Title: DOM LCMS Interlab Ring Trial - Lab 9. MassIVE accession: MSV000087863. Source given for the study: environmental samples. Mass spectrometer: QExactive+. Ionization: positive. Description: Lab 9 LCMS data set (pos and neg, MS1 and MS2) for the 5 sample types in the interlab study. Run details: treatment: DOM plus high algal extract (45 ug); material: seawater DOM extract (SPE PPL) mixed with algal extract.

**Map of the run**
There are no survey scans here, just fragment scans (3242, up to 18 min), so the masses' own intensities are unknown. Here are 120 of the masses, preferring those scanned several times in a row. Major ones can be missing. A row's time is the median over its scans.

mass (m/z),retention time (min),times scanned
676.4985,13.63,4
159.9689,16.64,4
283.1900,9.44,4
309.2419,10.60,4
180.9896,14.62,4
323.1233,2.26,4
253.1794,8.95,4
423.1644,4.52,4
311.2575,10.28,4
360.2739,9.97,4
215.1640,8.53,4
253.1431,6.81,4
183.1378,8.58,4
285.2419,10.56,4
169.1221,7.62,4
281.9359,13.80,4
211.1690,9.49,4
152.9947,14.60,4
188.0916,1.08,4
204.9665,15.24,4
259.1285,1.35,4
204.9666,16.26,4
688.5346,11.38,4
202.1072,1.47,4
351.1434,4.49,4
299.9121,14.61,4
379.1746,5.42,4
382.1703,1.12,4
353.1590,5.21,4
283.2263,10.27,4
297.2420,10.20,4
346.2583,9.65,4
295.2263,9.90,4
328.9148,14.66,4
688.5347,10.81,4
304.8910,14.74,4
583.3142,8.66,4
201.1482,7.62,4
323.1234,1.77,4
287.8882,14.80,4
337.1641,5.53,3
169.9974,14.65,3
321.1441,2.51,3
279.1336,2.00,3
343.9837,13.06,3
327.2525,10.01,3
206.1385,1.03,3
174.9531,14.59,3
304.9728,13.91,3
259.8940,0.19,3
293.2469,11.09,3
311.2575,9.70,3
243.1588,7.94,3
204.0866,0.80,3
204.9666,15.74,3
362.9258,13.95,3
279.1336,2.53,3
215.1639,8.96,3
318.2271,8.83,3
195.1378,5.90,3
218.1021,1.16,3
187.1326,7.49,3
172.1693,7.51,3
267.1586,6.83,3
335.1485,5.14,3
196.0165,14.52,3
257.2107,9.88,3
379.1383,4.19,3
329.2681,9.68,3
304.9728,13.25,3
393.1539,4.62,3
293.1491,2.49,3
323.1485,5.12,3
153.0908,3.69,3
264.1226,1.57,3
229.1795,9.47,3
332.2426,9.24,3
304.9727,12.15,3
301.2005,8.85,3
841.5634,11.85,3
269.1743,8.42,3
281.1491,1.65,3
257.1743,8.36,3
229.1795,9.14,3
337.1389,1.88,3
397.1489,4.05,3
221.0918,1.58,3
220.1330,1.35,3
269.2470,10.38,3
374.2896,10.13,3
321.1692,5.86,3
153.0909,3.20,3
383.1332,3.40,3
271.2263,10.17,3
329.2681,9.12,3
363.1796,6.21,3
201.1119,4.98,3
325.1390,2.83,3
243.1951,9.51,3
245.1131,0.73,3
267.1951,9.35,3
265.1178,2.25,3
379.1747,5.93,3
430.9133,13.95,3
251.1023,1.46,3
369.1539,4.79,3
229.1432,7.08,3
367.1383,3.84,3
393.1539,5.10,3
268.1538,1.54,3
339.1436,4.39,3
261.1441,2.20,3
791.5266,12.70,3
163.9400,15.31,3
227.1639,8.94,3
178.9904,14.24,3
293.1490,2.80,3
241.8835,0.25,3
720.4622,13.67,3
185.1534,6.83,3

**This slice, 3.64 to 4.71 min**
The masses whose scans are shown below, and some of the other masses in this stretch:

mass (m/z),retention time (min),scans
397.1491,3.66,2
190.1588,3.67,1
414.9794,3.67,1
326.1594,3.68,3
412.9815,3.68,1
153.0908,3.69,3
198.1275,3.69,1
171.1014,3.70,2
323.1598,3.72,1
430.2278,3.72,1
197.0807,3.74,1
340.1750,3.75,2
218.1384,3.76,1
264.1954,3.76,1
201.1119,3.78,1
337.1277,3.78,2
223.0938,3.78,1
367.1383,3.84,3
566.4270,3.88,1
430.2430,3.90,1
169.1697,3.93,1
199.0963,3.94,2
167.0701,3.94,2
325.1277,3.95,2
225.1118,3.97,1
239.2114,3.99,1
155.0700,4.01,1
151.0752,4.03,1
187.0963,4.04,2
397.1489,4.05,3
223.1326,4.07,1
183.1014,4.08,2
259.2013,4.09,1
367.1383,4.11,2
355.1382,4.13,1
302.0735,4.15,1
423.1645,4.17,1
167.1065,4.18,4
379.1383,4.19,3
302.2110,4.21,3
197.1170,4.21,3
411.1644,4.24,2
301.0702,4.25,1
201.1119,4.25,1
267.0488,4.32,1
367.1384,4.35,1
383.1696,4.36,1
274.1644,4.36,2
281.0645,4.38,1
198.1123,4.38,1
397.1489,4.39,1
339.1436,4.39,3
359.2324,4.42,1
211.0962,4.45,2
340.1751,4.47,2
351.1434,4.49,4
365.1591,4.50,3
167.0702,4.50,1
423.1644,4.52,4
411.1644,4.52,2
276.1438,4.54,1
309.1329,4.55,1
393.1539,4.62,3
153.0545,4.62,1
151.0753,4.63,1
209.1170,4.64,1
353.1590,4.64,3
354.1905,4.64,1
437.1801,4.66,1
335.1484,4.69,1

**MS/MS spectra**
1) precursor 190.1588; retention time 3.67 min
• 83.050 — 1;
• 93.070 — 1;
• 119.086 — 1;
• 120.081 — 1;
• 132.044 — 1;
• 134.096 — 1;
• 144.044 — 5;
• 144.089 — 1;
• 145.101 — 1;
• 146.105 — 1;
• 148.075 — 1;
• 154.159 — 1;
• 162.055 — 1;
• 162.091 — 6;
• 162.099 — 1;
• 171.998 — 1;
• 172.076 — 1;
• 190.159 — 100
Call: Losses from the precursor: C2H7N to 145.101, C4H8 to 134.096. Small ions: 145.101 C11H13+, 134.096 C9H12N+, 120.081 C8H10N+, 119.086 C9H11+, 93.070 C7H9+.

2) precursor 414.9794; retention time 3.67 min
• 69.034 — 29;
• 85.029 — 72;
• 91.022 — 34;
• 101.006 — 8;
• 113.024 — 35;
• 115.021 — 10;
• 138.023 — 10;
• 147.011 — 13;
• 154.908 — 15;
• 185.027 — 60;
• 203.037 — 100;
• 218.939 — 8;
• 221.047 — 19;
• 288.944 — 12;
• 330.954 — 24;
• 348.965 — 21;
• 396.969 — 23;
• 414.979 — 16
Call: Small ions: 113.024 C5H5O3+, 85.029 C4H5O2+, 69.034 C4H5O+.

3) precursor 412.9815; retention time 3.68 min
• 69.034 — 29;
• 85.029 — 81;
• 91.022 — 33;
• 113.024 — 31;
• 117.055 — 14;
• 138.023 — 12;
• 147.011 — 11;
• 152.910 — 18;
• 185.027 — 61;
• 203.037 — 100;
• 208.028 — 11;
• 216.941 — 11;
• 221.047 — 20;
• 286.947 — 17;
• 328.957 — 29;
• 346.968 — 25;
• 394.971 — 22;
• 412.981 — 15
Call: Likely metal adduct ion.

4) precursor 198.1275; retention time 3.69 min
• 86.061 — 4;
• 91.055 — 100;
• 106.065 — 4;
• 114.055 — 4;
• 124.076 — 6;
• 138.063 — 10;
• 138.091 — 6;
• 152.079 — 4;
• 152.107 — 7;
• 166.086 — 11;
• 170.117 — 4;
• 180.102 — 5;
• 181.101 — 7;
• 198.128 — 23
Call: Best ion formula, uncertain: C14H16N+. This spectrum alone may not be enough to confirm it.
Peak formulas, by exact mass:
  91.055 C7H7+ (C7H9N lost)
  106.065 C7H8N+ (C7H8 lost)
  181.101 C14H13+ (NH3 lost)
  198.128 precursor

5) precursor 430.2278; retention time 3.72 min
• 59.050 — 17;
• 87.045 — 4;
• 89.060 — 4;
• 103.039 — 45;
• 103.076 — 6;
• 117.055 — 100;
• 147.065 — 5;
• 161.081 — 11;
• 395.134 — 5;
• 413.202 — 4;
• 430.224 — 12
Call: [M+NH4]+ of C17H32O11, probably COC(=O)COCCOCCOCCOCCOCCOCCOCC(=O)O. Class: Carboxylic acids and derivatives.
Peak formulas, by exact mass:
  59.050 C3H7O+
  89.060 C4H9O2+
  103.039 C4H7O3+
  103.076 C5H11O2+
  117.055 C5H9O3+
  147.065 C6H11O4+
  161.081 C7H13O4+
  430.224 precursor
Structure candidates for C17H32O11 [M+NH4]+, most likely first:
  COC(=O)COCCOCCOCCOCCOCCOCCOCC(=O)O (0.73)
  something else (0.27)

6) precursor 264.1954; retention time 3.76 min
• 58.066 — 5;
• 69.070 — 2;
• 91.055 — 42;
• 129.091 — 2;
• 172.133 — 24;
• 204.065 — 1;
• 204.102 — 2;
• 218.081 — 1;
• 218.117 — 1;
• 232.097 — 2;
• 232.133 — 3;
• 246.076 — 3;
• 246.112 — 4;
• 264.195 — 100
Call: Ion C16H26NO2+, likely [M]+ of C16H26NO2; structure open.
Peak formulas, by exact mass:
  58.066 C3H8N+
  69.070 C5H9+ (C11H17NO2 lost)
  91.055 C7H7+ (C9H19NO2 lost)
  129.091 C7H13O2+ (C9H13N lost)
  172.133 C9H18NO2+ (C7H8 lost)
  264.195 precursor
Structure candidates, most likely first:
  COC(=O)CCCCC[N+](C)(C)Cc1ccccc1 as [M]+ (in silico) (0.21)
  methyl 6-[benzyl(ethyl)amino]hexanoate, CCN(CCCCCC(=O)OC)Cc1ccccc1 as [M+H]+ (0.09)
  something else (0.70)

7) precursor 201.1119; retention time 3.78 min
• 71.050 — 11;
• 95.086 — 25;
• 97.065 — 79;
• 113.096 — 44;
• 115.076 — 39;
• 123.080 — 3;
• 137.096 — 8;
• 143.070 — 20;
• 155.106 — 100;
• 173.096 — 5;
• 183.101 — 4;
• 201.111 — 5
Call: Ion C10H17O4+, likely [M+H]+ of C10H16O4; structure open.
Peak formulas, by exact mass:
  71.050 C4H7O+ (C6H10O3 lost)
  95.086 C7H11+ (C3H6O4 lost)
  97.065 C6H9O+ (C4H8O3 lost)
  113.096 C7H13O+ (C3H4O3 lost)
  115.076 C6H11O2+ (C4H6O2 lost)
  137.096 C9H13O+ (CH2O2 + H2O lost)
  143.070 C7H11O3+ (C3H6O lost)
  155.106 C9H15O2+ (CH2O2 lost)
  201.111 precursor

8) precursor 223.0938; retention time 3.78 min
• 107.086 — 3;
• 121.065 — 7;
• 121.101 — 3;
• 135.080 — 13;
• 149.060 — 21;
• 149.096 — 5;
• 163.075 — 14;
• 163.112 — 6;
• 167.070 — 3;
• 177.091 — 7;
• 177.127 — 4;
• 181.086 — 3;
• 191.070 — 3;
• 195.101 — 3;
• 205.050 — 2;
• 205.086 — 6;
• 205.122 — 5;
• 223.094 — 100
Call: Appears at about the same time as scan 7, and together they fit one molecule, C10H16O4, as [M+H]+ there and [M+Na]+ here. The ion is then C10H16NaO4+.
Peak formulas, by exact mass:
  107.086 C8H11+ (C2H5NaO4 lost)
  121.065 C8H9O+
  121.101 C9H13+ (CH3NaO4 lost)
  135.080 C9H11O+
  149.060 C9H9O2+
  149.096 C10H13O+
  163.075 C10H11O2+
  167.070 C9H11O3+
  181.086 C10H13O3+
  223.094 precursor

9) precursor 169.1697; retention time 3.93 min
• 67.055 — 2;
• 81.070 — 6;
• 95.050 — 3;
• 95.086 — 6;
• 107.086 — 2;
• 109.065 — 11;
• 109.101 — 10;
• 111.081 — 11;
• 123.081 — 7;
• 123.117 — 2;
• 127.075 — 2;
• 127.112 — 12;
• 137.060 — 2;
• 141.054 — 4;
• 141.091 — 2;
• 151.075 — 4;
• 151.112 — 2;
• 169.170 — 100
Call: Small ions: 123.117 C9H15+, 109.101 C8H13+, 95.086 C7H11+, 81.070 C6H9+.

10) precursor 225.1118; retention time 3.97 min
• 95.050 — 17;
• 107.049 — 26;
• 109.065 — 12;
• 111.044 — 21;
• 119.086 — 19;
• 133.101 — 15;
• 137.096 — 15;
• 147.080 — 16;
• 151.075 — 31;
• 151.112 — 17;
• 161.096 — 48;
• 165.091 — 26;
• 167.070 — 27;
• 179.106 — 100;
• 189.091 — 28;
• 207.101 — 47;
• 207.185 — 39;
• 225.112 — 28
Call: Ion C12H17O4+, likely [M+H]+ of C12H16O4; structure open.
Peak formulas, by exact mass:
  95.050 C6H7O+ (C6H10O3 lost)
  107.049 C7H7O+ (C5H10O3 lost)
  109.065 C7H9O+ (C5H8O3 lost)
  111.044 C6H7O2+ (C6H10O2 lost)
  119.086 C9H11+ (C3H6O4 lost)
  133.101 C10H13+ (C2H4O4 lost)
  137.096 C9H13O+ (C3H4O3 lost)
  147.080 C10H11O+ (C2H6O3 lost)
  151.075 C9H11O2+ (C3H6O2 lost)
  151.112 C10H15O+ (C2H2O3 lost)
  161.096 C11H13O+ (CH2O2 + H2O lost)
  165.091 C10H13O2+ (C2H4O2 lost)
  167.070 C9H11O3+ (C3H6O lost)
  179.106 C11H15O2+ (CH2O2 lost)
  189.091 C12H13O2+ (2 H2O lost)
  207.101 C12H15O3+ (H2O lost)
  225.112 precursor

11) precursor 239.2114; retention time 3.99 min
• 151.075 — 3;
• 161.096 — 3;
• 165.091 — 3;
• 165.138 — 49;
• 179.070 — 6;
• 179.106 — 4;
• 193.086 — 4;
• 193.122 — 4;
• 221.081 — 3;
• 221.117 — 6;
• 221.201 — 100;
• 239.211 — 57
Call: Ion C14H27N2O+, likely [M+H]+ of C14H26N2O; structure open.
Peak formulas, by exact mass:
  165.138 C10H17N2+ (C4H10O lost)
  221.201 C14H25N2+ (H2O lost)
  239.211 precursor

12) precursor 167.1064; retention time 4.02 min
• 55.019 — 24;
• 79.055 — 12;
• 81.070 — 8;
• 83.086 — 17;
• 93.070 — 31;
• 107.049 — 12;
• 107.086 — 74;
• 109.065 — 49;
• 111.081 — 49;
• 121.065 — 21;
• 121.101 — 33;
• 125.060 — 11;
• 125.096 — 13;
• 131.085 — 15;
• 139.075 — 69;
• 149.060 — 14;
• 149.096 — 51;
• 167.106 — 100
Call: Composition C10H15O2+; not identified further.
Peak formulas, by exact mass:
  55.019 C3H3O+ (C7H12O lost)
  79.055 C6H7+ (C4H8O2 lost)
  81.070 C6H9+ (C4H6O2 lost)
  83.086 C6H11+ (C4H4O2 lost)
  93.070 C7H9+ (C3H6O2 lost)
  107.049 C7H7O+ (C3H8O lost)
  107.086 C8H11+ (C2H4O2 lost)
  109.065 C7H9O+ (C3H6O lost)
  111.081 C7H11O+ (C3H4O lost)
  121.065 C8H9O+ (C2H6O lost)
  121.101 C9H13+ (CH2O2 lost)
  125.060 C7H9O2+ (C3H6 lost)
  125.096 C8H13O+ (C2H2O lost)
  131.085 C10H11+ (2 H2O lost)
  139.075 C8H11O2+ (C2H4 lost)
  149.096 C10H13O+ (H2O lost)
  167.106 precursor

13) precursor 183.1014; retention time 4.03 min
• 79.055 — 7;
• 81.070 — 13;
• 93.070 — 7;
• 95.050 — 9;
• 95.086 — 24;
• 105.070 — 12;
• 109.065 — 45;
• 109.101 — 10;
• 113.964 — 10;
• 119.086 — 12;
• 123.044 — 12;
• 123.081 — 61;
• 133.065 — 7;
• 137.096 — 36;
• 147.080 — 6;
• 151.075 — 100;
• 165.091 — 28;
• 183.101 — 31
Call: Composition C10H15O3+; not identified further.
Peak formulas, by exact mass:
  79.055 C6H7+ (C4H8O3 lost)
  81.070 C6H9+ (C4H6O3 lost)
  93.070 C7H9+ (C3H6O3 lost)
  95.050 C6H7O+ (C4H8O2 lost)
  95.086 C7H11+ (C3H4O3 lost)
  105.070 C8H9+ (C2H6O3 lost)
  109.065 C7H9O+ (C3H6O2 lost)
  109.101 C8H13+ (C2H2O3 lost)
  119.086 C9H11+ (CH2O2 + H2O lost)
  123.044 C7H7O2+ (C3H8O lost)
  123.081 C8H11O+ (C2H4O2 lost)
  133.065 C9H9O+
  137.096 C9H13O+ (CH2O2 lost)
  147.080 C10H11O+ (2 H2O lost)
  151.075 C9H11O2+ (CH4O lost)
  165.091 C10H13O2+ (H2O lost)
  183.101 precursor

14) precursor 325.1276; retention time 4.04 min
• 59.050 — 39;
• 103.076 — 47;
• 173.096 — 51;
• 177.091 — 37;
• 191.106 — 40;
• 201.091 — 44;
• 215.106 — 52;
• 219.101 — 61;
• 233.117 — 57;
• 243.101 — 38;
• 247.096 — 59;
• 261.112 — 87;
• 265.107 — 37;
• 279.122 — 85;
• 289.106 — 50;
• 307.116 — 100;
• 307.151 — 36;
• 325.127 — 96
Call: Losses from the precursor: 2 H2O to 289.106, CH2O2 to 279.122, C2H4O2 to 265.107, CH2O2 + H2O to 261.112. Small ions: 173.096 C12H13O+, 103.076 C5H11O2+.

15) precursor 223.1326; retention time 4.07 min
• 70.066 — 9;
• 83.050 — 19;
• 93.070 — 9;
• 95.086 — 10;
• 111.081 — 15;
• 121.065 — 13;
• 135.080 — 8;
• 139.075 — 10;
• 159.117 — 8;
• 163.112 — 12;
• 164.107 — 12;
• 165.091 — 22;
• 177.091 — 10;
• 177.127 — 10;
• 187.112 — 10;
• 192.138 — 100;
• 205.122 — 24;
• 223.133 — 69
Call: Composition C13H19O3+; not identified further. Possibly formed in the source.
Peak formulas, by exact mass:
  83.050 C5H7O+ (C8H12O2 lost)
  93.070 C7H9+ (C6H10O3 lost)
  95.086 C7H11+ (C6H8O3 lost)
  111.081 C7H11O+ (C6H8O2 lost)
  121.065 C8H9O+ (C5H10O2 lost)
  135.080 C9H11O+ (C4H8O2 lost)
  139.075 C8H11O2+ (C5H8O lost)
  159.117 C12H15+ (CH2O2 + H2O lost)
  163.112 C11H15O+ (C2H4O2 lost)
  165.091 C10H13O2+ (C3H6O lost)
  177.091 C11H13O2+ (C2H6O lost)
  177.127 C12H17O+ (CH2O2 lost)
  187.112 C13H15O+ (2 H2O lost)
  205.122 C13H17O2+ (H2O lost)
  223.133 precursor

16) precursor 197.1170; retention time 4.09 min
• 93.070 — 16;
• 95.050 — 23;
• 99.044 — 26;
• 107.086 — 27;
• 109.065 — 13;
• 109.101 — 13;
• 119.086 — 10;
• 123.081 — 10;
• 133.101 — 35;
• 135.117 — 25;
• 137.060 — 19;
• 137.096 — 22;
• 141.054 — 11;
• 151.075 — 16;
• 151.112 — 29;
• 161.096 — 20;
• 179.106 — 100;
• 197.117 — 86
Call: Level 3: C11H16O3 | [M+H]+ | Loliolide or isomer | CC1(C)CC(O)CC2(C)OC(=O)C=C12.
Peak formulas, by exact mass:
  93.070 C7H9+ (C4H8O3 lost)
  95.050 C6H7O+ (C5H10O2 lost)
  99.044 C5H7O2+ (C6H10O lost)
  107.086 C8H11+ (C3H6O3 lost)
  109.065 C7H9O+ (C4H8O2 lost)
  109.101 C8H13+ (C3H4O3 lost)
  119.086 C9H11+ (C2H6O3 lost)
  123.081 C8H11O+ (C3H6O2 lost)
  133.101 C10H13+ (CH2O2 + H2O lost)
  135.117 C10H15+ (CH2O3 lost)
  137.060 C8H9O2+ (C3H8O lost)
  137.096 C9H13O+ (C2H4O2 lost)
  151.075 C9H11O2+ (C2H6O lost)
  151.112 C10H15O+ (CH2O2 lost)
  161.096 C11H13O+ (2 H2O lost)
  179.106 C11H15O2+ (H2O lost)
  197.117 precursor

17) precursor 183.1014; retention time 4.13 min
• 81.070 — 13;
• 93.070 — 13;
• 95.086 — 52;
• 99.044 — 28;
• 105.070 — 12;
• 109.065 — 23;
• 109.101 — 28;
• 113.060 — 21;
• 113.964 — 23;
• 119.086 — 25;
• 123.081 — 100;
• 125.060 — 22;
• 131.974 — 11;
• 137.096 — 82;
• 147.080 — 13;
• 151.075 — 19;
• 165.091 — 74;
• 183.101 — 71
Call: Composition C10H15O3+; not identified further.
Peak formulas, by exact mass:
  81.070 C6H9+ (C4H6O3 lost)
  93.070 C7H9+ (C3H6O3 lost)
  95.086 C7H11+ (C3H4O3 lost)
  99.044 C5H7O2+ (C5H8O lost)
  105.070 C8H9+ (C2H6O3 lost)
  109.065 C7H9O+ (C3H6O2 lost)
  109.101 C8H13+ (C2H2O3 lost)
  113.060 C6H9O2+ (C4H6O lost)
  119.086 C9H11+ (CH2O2 + H2O lost)
  123.081 C8H11O+ (C2H4O2 lost)
  125.060 C7H9O2+ (C3H6O lost)
  137.096 C9H13O+ (CH2O2 lost)
  147.080 C10H11O+ (2 H2O lost)
  151.075 C9H11O2+ (CH4O lost)
  165.091 C10H13O2+ (H2O lost)
  183.101 precursor

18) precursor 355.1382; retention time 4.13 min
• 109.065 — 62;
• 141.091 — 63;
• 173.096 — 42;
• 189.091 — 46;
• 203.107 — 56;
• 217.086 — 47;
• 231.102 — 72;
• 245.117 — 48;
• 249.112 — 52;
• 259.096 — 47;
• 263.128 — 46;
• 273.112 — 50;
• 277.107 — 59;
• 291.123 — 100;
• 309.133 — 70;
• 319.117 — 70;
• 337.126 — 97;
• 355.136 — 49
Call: Ion C17H23O8+, likely [M+H]+ of C17H22O8; structure open.
Peak formulas, by exact mass:
  109.065 C7H9O+
  141.091 C8H13O2+
  173.096 C12H13O+ (C5H10O7 lost)
  189.091 C12H13O2+ (C5H10O6 lost)
  203.107 C13H15O2+ (C4H8O6 lost)
  217.086 C13H13O3+ (C4H10O5 lost)
  231.102 C14H15O3+ (C3H8O5 lost)
  245.117 C15H17O3+ (C2H6O5 lost)
  249.112 C14H17O4+ (C3H6O4 lost)
  259.096 C15H15O4+
  263.128 C15H19O4+ (C2H4O4 lost)
  273.112 C16H17O4+
  291.123 C16H19O5+ (CH2O2 + H2O lost)
  355.136 precursor

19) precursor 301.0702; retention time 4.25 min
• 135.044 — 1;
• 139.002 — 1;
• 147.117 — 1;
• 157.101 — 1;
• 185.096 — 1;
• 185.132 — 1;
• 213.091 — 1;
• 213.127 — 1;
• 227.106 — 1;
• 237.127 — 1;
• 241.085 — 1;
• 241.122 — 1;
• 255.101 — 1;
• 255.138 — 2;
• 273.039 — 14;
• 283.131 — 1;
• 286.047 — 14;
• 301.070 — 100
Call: Composition C16H13O6+; not identified further.

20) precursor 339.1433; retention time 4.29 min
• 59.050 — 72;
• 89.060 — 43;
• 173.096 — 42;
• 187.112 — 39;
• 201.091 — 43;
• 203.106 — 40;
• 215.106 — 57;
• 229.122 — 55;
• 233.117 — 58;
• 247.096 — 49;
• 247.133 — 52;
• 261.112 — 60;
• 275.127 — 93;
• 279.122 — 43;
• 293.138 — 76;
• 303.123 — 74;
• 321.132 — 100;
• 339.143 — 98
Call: Ion C17H23O7+, likely [M+H]+ of C17H22O7; structure open.
Peak formulas, by exact mass:
  59.050 C3H7O+
  89.060 C4H9O2+
  173.096 C12H13O+ (C5H10O6 lost)
  187.112 C13H15O+ (C4H8O6 lost)
  201.091 C13H13O2+ (C4H10O5 lost)
  203.106 C13H15O2+ (C4H8O5 lost)
  215.106 C14H15O2+ (C3H8O5 lost)
  229.122 C15H17O2+ (C2H6O5 lost)
  233.117 C14H17O3+ (C3H6O4 lost)
  247.096 C14H15O4+ (C3H8O3 lost)
  247.133 C15H19O3+ (C2H4O4 lost)
  261.112 C15H17O4+ (C2H6O3 lost)
  279.122 C15H19O5+ (C2H4O2 lost)
  303.123 C17H19O5+ (2 H2O lost)
  339.143 precursor

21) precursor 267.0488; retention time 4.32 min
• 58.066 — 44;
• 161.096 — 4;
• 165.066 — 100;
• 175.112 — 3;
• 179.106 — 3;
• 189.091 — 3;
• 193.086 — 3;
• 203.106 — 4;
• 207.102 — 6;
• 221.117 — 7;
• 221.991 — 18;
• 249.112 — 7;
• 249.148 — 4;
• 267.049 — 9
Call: Composition C12H16BrN2+; not identified further. Some main peaks are unassigned, so the spectrum may be mixed.

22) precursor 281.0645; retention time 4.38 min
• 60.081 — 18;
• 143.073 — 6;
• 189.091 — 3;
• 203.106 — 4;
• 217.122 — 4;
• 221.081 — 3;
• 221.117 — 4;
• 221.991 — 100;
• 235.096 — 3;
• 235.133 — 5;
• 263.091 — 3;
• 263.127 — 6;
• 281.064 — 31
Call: Ion C13H18BrN2+, likely [M]+ of C13H18BrN2; structure open.
Peak formulas, by exact mass:
  60.081 C3H10N+
  221.991 C10H9BrN+ (C3H9N lost)
  281.064 precursor
Structure candidates for C13H18BrN2 [M]+, most likely first:
  2-(5-bromo-1H-indol-3-yl)ethyl-trimethylazanium, C[N+](C)(C)CCc1c[nH]c2ccc(Br)cc12 (0.16)
  C[N+](C)(C)CCc1c[nH]c2cc(Br)ccc12 (in silico) (0.05)
  something else (0.79)

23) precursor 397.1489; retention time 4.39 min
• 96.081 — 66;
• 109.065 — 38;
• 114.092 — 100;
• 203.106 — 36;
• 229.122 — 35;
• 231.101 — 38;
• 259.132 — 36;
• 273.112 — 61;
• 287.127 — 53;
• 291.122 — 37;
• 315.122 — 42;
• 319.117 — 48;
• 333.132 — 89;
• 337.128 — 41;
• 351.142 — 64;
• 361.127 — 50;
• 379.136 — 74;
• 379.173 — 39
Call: Best ion formula, uncertain: C19H25O9+.

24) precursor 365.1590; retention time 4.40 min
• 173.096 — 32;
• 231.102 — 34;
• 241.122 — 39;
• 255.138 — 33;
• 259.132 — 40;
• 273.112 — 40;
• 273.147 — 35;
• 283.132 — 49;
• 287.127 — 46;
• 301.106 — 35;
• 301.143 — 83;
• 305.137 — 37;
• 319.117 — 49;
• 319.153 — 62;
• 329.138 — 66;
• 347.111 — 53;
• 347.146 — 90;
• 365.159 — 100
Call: Ion C19H25O7+, likely [M+H]+ of C19H24O7; structure open.
Peak formulas, by exact mass:
  173.096 C12H13O+ (C7H12O6 lost)
  231.102 C14H15O3+ (C5H10O4 lost)
  241.122 C16H17O2+ (C3H8O5 lost)
  259.132 C16H19O3+ (C3H6O4 lost)
  273.112 C16H17O4+ (C3H8O3 lost)
  365.159 precursor

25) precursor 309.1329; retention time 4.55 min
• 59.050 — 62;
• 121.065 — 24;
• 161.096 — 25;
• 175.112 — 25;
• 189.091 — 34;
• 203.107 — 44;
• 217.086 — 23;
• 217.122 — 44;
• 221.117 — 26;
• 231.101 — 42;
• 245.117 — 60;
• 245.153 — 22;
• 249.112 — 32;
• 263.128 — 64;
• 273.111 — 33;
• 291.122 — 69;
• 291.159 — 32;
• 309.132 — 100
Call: Ion C16H21O6+, likely [M+H]+ of C16H20O6; structure open.
Peak formulas, by exact mass:
  59.050 C3H7O+
  121.065 C8H9O+ (C8H12O5 lost)
  161.096 C11H13O+ (C5H8O5 lost)
  175.112 C12H15O+ (C4H6O5 lost)
  189.091 C12H13O2+ (C4H8O4 lost)
  203.107 C13H15O2+ (C3H6O4 lost)
  217.086 C13H13O3+ (C3H8O3 lost)
  217.122 C14H17O2+ (C2H4O4 lost)
  221.117 C13H17O3+ (C3H4O3 lost)
  231.101 C14H15O3+ (C2H6O3 lost)
  245.117 C15H17O3+ (CH2O2 + H2O lost)
  249.112 C14H17O4+ (C2H4O2 lost)
  263.128 C15H19O4+ (CH2O2 lost)
  309.132 precursor

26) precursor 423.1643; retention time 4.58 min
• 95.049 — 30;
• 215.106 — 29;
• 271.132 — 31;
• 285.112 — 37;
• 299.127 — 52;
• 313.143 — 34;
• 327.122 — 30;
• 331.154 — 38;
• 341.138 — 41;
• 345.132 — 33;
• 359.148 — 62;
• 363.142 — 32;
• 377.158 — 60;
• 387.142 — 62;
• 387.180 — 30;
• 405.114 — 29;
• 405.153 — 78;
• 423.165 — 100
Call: Ion C21H27O9+, likely [M+H]+ of C21H26O9; structure open.

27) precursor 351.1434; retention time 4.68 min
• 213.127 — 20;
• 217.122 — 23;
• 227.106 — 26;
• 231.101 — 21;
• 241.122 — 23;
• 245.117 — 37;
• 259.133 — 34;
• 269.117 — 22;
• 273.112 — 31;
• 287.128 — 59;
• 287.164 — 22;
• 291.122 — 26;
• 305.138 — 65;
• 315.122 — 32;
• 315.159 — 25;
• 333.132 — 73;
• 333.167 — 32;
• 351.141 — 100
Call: Losses from the precursor: C2H4O2 to 291.122, CH2O2 + H2O to 287.128.

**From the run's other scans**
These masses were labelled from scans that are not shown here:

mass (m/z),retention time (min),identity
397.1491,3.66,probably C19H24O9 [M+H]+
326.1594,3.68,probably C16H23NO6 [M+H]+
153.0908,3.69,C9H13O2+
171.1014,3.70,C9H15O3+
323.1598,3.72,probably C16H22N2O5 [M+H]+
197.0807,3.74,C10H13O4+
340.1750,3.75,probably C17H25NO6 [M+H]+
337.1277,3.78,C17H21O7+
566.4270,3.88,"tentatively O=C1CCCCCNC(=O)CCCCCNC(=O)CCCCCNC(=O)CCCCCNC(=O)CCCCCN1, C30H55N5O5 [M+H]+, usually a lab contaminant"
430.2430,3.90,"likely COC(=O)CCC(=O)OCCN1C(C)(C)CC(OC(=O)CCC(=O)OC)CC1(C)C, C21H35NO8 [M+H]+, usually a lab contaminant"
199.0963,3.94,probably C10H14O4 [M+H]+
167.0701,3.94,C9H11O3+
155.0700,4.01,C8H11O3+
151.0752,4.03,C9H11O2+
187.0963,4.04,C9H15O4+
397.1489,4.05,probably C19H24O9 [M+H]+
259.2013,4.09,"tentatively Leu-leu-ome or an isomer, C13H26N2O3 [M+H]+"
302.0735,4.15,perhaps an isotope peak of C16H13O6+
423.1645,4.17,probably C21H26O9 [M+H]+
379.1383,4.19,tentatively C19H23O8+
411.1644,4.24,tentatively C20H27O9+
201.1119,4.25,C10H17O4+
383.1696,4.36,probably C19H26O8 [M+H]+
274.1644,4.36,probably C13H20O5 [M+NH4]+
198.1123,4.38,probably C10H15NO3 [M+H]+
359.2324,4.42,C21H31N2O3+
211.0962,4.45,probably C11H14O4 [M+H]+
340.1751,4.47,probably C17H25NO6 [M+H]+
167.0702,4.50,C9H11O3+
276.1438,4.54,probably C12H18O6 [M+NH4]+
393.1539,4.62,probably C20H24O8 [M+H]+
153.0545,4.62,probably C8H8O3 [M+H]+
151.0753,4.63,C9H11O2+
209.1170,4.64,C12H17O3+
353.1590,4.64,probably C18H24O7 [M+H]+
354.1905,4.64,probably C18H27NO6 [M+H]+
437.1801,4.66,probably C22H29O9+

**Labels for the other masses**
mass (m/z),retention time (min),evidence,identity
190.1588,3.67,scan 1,unassigned
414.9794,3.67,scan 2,unassigned
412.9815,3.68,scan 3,probably a metal adduct ion
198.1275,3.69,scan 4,tentatively C14H16N+
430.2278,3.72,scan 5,"likely COC(=O)COCCOCCOCCOCCOCCOCCOCC(=O)O, C17H32O11 [M+NH4]+, usually a lab contaminant"
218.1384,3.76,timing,probably [M+NH4]+ of the molecule that gives 201.1119 (C10H16O4)
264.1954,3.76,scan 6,probably C16H26NO2 [M]+
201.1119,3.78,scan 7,probably C10H16O4 [M+H]+
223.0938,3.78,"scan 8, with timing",probably [M+Na]+ of the molecule that gives 201.1119 (C10H16O4)
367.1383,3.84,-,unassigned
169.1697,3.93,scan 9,unassigned
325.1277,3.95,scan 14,unassigned
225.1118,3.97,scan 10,probably C12H16O4 [M+H]+
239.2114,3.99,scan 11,probably C14H26N2O [M+H]+
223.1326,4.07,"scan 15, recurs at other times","C13H19O3+ (perhaps background, or a peak's tail)"
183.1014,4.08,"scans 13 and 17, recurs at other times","C10H15O3+ (perhaps background, or a peak's tail)"
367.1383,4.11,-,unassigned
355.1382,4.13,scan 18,probably C17H22O8 [M+H]+
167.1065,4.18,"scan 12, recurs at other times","C10H15O2+ (perhaps background, or a peak's tail)"
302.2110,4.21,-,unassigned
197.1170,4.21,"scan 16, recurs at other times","tentatively Loliolide or an isomer, C11H16O3 [M+H]+ (perhaps background, or a peak's tail)"
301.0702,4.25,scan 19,probably C16H13O6+
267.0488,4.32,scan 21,probably C12H16BrN2+ (the spectrum may be mixed)
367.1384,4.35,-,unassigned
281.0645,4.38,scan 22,probably C13H18BrN2 [M]+
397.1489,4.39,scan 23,tentatively C19H25O9+
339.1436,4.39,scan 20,probably C17H22O7 [M+H]+
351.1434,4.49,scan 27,unassigned
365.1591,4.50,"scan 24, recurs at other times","probably C19H24O7 [M+H]+ (perhaps background, or a peak's tail)"
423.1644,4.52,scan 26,probably C21H26O9 [M+H]+
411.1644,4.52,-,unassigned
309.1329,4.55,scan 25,probably C16H20O6 [M+H]+
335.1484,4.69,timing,probably [M+H-H2O]+ of the molecule that gives 353.1590 (C18H24O7)

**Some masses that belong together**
- At 3.78 min, 3 masses probably come from one molecule, C10H16O4: 201.1119 [M+H]+, 223.0938 [M+Na]+ and 218.1384 [M+NH4]+.
- At 4.64 min, 2 masses probably come from one molecule, C18H24O7: 353.1590 [M+H]+ and 335.1484 [M+H-H2O]+.